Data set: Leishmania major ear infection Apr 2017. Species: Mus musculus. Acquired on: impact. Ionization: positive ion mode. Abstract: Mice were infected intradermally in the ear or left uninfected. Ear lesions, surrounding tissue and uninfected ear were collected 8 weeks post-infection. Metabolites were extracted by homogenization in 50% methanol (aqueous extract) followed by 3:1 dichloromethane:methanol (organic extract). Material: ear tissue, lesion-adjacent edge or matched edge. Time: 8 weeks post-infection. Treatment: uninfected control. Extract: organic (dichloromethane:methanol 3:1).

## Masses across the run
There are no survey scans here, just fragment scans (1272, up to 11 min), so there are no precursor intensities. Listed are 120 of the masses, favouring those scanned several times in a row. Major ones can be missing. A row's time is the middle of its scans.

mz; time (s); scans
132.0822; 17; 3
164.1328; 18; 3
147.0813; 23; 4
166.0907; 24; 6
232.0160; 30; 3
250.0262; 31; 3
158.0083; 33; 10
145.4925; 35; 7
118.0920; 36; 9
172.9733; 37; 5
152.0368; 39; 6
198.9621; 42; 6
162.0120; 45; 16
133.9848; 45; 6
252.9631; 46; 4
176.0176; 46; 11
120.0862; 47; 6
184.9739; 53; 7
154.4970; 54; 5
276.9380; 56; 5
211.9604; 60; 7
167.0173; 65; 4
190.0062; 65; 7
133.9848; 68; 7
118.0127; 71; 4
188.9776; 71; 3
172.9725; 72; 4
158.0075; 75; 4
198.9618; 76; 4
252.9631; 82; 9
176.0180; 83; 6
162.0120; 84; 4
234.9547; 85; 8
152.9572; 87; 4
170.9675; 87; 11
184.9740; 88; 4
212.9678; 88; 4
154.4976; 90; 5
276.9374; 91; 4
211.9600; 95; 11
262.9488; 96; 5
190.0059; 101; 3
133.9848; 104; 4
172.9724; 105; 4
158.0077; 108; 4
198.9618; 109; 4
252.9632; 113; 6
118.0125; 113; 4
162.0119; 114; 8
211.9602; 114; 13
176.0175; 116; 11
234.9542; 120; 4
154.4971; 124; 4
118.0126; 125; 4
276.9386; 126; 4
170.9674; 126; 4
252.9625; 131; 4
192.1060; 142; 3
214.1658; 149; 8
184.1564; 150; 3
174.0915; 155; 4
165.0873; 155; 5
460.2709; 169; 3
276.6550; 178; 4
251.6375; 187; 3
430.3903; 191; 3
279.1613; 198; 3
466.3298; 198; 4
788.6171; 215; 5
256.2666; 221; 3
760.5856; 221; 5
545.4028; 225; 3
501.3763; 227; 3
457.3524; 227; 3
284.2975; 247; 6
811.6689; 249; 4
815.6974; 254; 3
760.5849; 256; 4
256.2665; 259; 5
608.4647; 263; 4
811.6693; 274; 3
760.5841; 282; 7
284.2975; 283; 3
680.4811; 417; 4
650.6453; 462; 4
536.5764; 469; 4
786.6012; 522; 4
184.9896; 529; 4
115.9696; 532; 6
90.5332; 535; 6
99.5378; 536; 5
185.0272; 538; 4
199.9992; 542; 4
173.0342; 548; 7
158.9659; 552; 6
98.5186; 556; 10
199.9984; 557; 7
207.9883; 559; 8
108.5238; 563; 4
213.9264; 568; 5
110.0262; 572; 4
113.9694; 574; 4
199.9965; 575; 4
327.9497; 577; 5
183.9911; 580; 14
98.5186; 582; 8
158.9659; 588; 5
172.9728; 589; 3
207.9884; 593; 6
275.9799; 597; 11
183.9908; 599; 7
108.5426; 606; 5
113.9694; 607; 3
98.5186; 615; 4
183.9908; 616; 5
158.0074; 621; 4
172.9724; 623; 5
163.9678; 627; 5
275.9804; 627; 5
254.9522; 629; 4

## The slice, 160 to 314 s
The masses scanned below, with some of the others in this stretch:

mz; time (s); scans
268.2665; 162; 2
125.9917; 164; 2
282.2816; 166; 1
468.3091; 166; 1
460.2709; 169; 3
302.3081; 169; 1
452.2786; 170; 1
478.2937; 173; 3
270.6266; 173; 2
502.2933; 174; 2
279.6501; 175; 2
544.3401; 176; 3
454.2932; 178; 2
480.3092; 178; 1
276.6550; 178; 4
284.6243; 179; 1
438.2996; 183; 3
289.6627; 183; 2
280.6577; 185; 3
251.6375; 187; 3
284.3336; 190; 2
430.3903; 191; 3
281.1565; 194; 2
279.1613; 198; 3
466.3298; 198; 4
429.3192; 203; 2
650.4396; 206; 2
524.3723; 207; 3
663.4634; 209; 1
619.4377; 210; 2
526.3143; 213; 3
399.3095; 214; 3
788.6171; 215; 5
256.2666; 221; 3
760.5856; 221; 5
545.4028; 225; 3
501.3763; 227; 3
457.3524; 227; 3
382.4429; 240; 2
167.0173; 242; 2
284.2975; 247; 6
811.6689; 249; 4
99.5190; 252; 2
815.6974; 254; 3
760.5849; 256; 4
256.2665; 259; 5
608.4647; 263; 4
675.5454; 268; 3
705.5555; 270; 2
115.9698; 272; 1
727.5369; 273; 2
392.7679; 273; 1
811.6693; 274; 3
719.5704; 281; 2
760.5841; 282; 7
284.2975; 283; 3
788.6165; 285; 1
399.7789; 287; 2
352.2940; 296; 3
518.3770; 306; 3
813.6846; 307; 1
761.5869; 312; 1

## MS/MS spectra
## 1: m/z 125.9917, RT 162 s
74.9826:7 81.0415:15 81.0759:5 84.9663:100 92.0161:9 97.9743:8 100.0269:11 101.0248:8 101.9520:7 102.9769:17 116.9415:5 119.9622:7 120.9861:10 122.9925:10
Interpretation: Likely inorganic or metal-containing ion. A better scan would help confirm this.

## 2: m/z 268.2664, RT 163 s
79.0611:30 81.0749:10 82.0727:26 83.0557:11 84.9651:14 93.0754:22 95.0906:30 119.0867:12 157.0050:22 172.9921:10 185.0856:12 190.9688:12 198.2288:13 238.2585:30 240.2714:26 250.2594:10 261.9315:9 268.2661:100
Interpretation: Precursor loses CO to 240.2714, CH2O to 238.2585.

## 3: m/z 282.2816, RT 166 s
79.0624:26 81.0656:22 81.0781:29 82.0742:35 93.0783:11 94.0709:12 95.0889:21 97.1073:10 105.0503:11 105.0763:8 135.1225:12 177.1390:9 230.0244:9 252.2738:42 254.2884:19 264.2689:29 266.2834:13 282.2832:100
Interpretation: Precursor loses CO to 254.2884, CH2O to 252.2738.

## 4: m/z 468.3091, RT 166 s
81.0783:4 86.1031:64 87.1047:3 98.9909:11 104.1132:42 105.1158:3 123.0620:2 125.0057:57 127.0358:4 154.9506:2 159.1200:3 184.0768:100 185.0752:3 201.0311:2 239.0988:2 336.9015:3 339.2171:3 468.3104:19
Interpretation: The ion is C22H47NO7P+. Much of the strong signal is not assigned to this ion.

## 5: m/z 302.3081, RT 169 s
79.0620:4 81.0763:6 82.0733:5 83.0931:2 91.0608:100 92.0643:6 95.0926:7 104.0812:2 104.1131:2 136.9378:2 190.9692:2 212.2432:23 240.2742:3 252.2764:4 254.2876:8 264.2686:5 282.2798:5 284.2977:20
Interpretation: Ion formula probably C18H40NO2+. The call may need more than this one scan. Much of the strong signal is not assigned to this ion.

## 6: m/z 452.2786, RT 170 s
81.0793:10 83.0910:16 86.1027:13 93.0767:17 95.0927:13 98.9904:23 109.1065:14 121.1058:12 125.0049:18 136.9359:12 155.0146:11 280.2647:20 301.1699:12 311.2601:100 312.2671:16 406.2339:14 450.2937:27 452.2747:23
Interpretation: Level 3: LPE 16:1 | C21H42NO7P | [M+H]+.
Fragment ions: 452.2747: C21H43NO7P+ (precursor); 406.2339: C19H37NO6P+ loss of C2H6O; 311.2601: C19H35O3+ loss of C2H8NO4P; 280.2647: C18H34NO+ loss of C3H9O6P

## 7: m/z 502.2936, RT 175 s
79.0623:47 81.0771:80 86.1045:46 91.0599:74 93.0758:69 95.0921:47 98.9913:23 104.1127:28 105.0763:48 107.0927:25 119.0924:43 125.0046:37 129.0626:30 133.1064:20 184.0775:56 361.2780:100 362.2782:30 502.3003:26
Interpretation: Precursor ion composition C25H45NO7P+; no structure assigned.
Fragment ions: 502.3003: C25H45NO7P+ (precursor); 361.2780: C23H37O3+ loss of C2H8NO4P; 184.0775: C12H10NO+

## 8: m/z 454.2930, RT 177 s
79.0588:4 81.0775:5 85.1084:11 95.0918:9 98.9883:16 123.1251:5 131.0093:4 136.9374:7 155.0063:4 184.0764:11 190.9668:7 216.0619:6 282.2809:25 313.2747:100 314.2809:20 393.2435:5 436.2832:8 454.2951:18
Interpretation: The ion is C21H45NO7P+. Likely class: Glycerophospholipids.
Fragment ions: 454.2951: C21H45NO7P+ (precursor); 436.2832: C21H43NO6P+ loss of H2O; 393.2435: C19H38O6P+ loss of C2H7NO; 313.2747: C19H37O3+ loss of C2H8NO4P; 282.2809: C18H36NO+ loss of C3H9O6P; 184.0764: C12H10NO+

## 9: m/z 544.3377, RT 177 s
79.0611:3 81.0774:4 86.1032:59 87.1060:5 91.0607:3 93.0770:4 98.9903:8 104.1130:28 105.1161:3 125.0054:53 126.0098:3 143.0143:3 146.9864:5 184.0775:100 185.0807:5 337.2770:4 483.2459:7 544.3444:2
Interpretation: Likely formula C28H50NO7P ([M+H]+, ion C28H51NO7P+). Much of the strong signal is not assigned to this ion.

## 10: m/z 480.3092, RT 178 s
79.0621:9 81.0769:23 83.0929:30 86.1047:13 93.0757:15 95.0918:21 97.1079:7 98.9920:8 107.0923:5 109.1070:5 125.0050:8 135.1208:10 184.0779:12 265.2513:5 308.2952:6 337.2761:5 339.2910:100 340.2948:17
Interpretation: The ion is C23H47NO7P+.

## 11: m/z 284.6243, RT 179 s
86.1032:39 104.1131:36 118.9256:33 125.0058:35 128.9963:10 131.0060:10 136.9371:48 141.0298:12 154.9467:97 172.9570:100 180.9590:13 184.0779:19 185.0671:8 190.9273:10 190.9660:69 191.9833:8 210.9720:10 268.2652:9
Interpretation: Likely inorganic or metal-containing ion. A better scan would help confirm this.

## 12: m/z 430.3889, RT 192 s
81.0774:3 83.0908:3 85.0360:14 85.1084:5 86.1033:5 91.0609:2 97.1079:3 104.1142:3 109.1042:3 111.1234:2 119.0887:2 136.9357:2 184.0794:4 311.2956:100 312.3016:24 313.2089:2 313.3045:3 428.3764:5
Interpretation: [M]+ of C25H52NO4; a weak lead is bis(2-hydroxyethyl)-methyl-(2-octadecanoyloxyethyl)azanium, CCCCCCCCCCCCCCCCCC(=O)OCC[N+](C)(CCO)CCO or something close to it.
Fragment ions: 311.2956: C20H39O2+ loss of C5H13NO2

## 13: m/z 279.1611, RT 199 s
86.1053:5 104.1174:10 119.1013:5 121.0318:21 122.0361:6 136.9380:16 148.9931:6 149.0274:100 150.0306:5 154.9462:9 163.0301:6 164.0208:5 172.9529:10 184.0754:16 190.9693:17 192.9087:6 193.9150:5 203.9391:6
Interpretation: Ranked ion formulas (unconfirmed): C17H19N4+ 0.11.

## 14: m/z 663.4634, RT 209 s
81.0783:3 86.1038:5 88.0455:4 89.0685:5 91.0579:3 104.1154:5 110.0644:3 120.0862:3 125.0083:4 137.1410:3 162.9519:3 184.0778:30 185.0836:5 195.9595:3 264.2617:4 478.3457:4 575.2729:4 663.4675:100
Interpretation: No annotation.

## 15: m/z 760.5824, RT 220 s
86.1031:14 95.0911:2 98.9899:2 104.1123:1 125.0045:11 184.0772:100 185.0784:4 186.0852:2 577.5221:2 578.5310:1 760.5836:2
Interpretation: Likely formula C42H82NO8P ([M+H]+, ion C42H83NO8P+). Likely class: Glycerophospholipids.
Fragment ions: 760.5836: C42H83NO8P+ (precursor); 184.0772: C12H10NO+

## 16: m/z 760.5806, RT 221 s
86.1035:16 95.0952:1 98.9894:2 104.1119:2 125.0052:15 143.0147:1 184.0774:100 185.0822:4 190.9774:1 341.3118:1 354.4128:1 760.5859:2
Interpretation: Likely formula C42H82NO8P ([M+H]+, ion C42H83NO8P+). Likely class: Glycerophospholipids.
Fragment ions: 760.5859: C42H83NO8P+ (precursor); 184.0774: C12H10NO+

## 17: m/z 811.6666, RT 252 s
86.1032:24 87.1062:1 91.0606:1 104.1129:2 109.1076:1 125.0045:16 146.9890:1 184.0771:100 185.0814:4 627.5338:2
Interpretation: Likely formula C47H91N2O6P ([M+H]+, ion C47H92N2O6P+). Likely class: Sphingolipids.
Fragment ions: 184.0771: C12H10NO+

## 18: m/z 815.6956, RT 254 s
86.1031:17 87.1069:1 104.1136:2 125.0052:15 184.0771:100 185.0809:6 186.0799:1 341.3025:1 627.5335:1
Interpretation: Likely formula C47H95N2O6P ([M+H]+, ion C47H96N2O6P+). Likely class: Sphingolipids.
Fragment ions: 184.0771: C12H10NO+

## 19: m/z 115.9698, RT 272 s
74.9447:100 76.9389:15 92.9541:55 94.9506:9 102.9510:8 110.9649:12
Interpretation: Likely inorganic or metal-containing ion.

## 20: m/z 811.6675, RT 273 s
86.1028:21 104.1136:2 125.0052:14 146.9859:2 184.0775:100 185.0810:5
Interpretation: Likely formula C47H91N2O6P ([M+H]+, ion C47H92N2O6P+). Likely class: Sphingolipids.
Fragment ions: 184.0775: C12H10NO+

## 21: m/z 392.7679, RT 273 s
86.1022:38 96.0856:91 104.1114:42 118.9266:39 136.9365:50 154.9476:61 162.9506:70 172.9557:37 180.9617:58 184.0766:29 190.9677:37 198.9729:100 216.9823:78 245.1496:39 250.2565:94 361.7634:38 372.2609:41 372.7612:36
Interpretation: Likely inorganic or metal-containing ion. A better scan would help confirm this.

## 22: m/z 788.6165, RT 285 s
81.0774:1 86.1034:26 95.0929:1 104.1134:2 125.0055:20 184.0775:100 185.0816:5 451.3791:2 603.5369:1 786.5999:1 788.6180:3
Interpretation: Likely formula C44H86NO8P ([M+H]+, ion C44H87NO8P+). Likely class: Glycerophospholipids.
Fragment ions: 788.6180: C44H87NO8P+ (precursor); 184.0775: C12H10NO+

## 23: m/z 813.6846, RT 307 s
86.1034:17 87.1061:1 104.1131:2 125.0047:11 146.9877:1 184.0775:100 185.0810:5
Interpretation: Likely formula C47H93N2O6P ([M+H]+, ion C47H94N2O6P+). Likely class: Sphingolipids.
Fragment ions: 184.0775: C12H10NO+

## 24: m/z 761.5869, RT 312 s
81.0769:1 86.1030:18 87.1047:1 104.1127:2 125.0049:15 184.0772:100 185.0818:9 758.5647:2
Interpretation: Ion formula probably C41H82N2O8P+. This ion alone may not settle the call.
Fragment ions: 184.0772: C12H10NO+

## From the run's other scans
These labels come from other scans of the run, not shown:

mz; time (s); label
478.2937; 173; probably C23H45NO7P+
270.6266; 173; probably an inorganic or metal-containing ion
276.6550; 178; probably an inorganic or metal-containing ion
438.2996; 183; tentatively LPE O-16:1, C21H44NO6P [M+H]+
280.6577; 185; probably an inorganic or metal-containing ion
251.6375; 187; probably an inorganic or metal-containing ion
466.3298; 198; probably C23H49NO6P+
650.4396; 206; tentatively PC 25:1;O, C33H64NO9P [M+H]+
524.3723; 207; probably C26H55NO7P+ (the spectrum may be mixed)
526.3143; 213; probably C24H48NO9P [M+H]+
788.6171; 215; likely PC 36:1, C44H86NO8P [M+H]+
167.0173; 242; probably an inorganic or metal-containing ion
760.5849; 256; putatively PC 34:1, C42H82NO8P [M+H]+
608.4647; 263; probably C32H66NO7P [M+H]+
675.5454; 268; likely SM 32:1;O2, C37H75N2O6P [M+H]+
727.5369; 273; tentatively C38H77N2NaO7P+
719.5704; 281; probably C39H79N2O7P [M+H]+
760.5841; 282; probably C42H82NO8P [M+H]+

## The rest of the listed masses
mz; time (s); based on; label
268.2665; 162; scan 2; not assigned
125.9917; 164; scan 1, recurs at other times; probably an inorganic or metal-containing ion (perhaps background, or a peak's tail)
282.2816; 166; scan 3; not assigned
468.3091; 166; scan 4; probably C22H47NO7P+ (the spectrum may be mixed)
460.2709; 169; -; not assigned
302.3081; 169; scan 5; tentatively C18H40NO2+ (the spectrum may be mixed)
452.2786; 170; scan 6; LPE 16:1, C21H42NO7P [M+H]+
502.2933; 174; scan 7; C25H45NO7P+
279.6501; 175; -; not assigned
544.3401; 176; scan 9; probably C28H50NO7P [M+H]+ (the spectrum may be mixed)
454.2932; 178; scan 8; C21H45NO7P+
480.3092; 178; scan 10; probably C23H47NO7P+
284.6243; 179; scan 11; probably an inorganic or metal-containing ion
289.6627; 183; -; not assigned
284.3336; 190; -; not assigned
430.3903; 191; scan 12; tentatively bis(2-hydroxyethyl)-methyl-(2-octadecanoyloxyethyl)azanium or an isomer, C25H52NO4 [M]+, usually a lab contaminant
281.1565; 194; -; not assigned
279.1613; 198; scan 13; not assigned
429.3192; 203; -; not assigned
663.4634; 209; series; probably an ethoxylated polymer, one of a series 44.026 Da apart in neutral mass
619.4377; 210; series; probably an ethoxylated polymer, one of a series 44.026 Da apart in neutral mass
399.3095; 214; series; probably an ethoxylated polymer, one of a series 44.026 Da apart in neutral mass
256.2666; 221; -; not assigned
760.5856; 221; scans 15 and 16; probably C42H82NO8P [M+H]+
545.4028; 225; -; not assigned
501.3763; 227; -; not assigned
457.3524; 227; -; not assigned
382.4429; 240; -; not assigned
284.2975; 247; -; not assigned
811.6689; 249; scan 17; probably C47H91N2O6P [M+H]+
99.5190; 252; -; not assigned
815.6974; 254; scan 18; probably C47H95N2O6P [M+H]+
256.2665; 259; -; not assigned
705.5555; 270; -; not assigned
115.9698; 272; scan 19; probably an inorganic or metal-containing ion
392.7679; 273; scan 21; probably an inorganic or metal-containing ion
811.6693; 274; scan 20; probably C47H91N2O6P [M+H]+
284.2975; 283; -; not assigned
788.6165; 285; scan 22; probably C44H86NO8P [M+H]+
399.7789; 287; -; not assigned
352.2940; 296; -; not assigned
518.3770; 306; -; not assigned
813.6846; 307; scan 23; probably C47H93N2O6P [M+H]+
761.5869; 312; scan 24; tentatively C41H82N2O8P+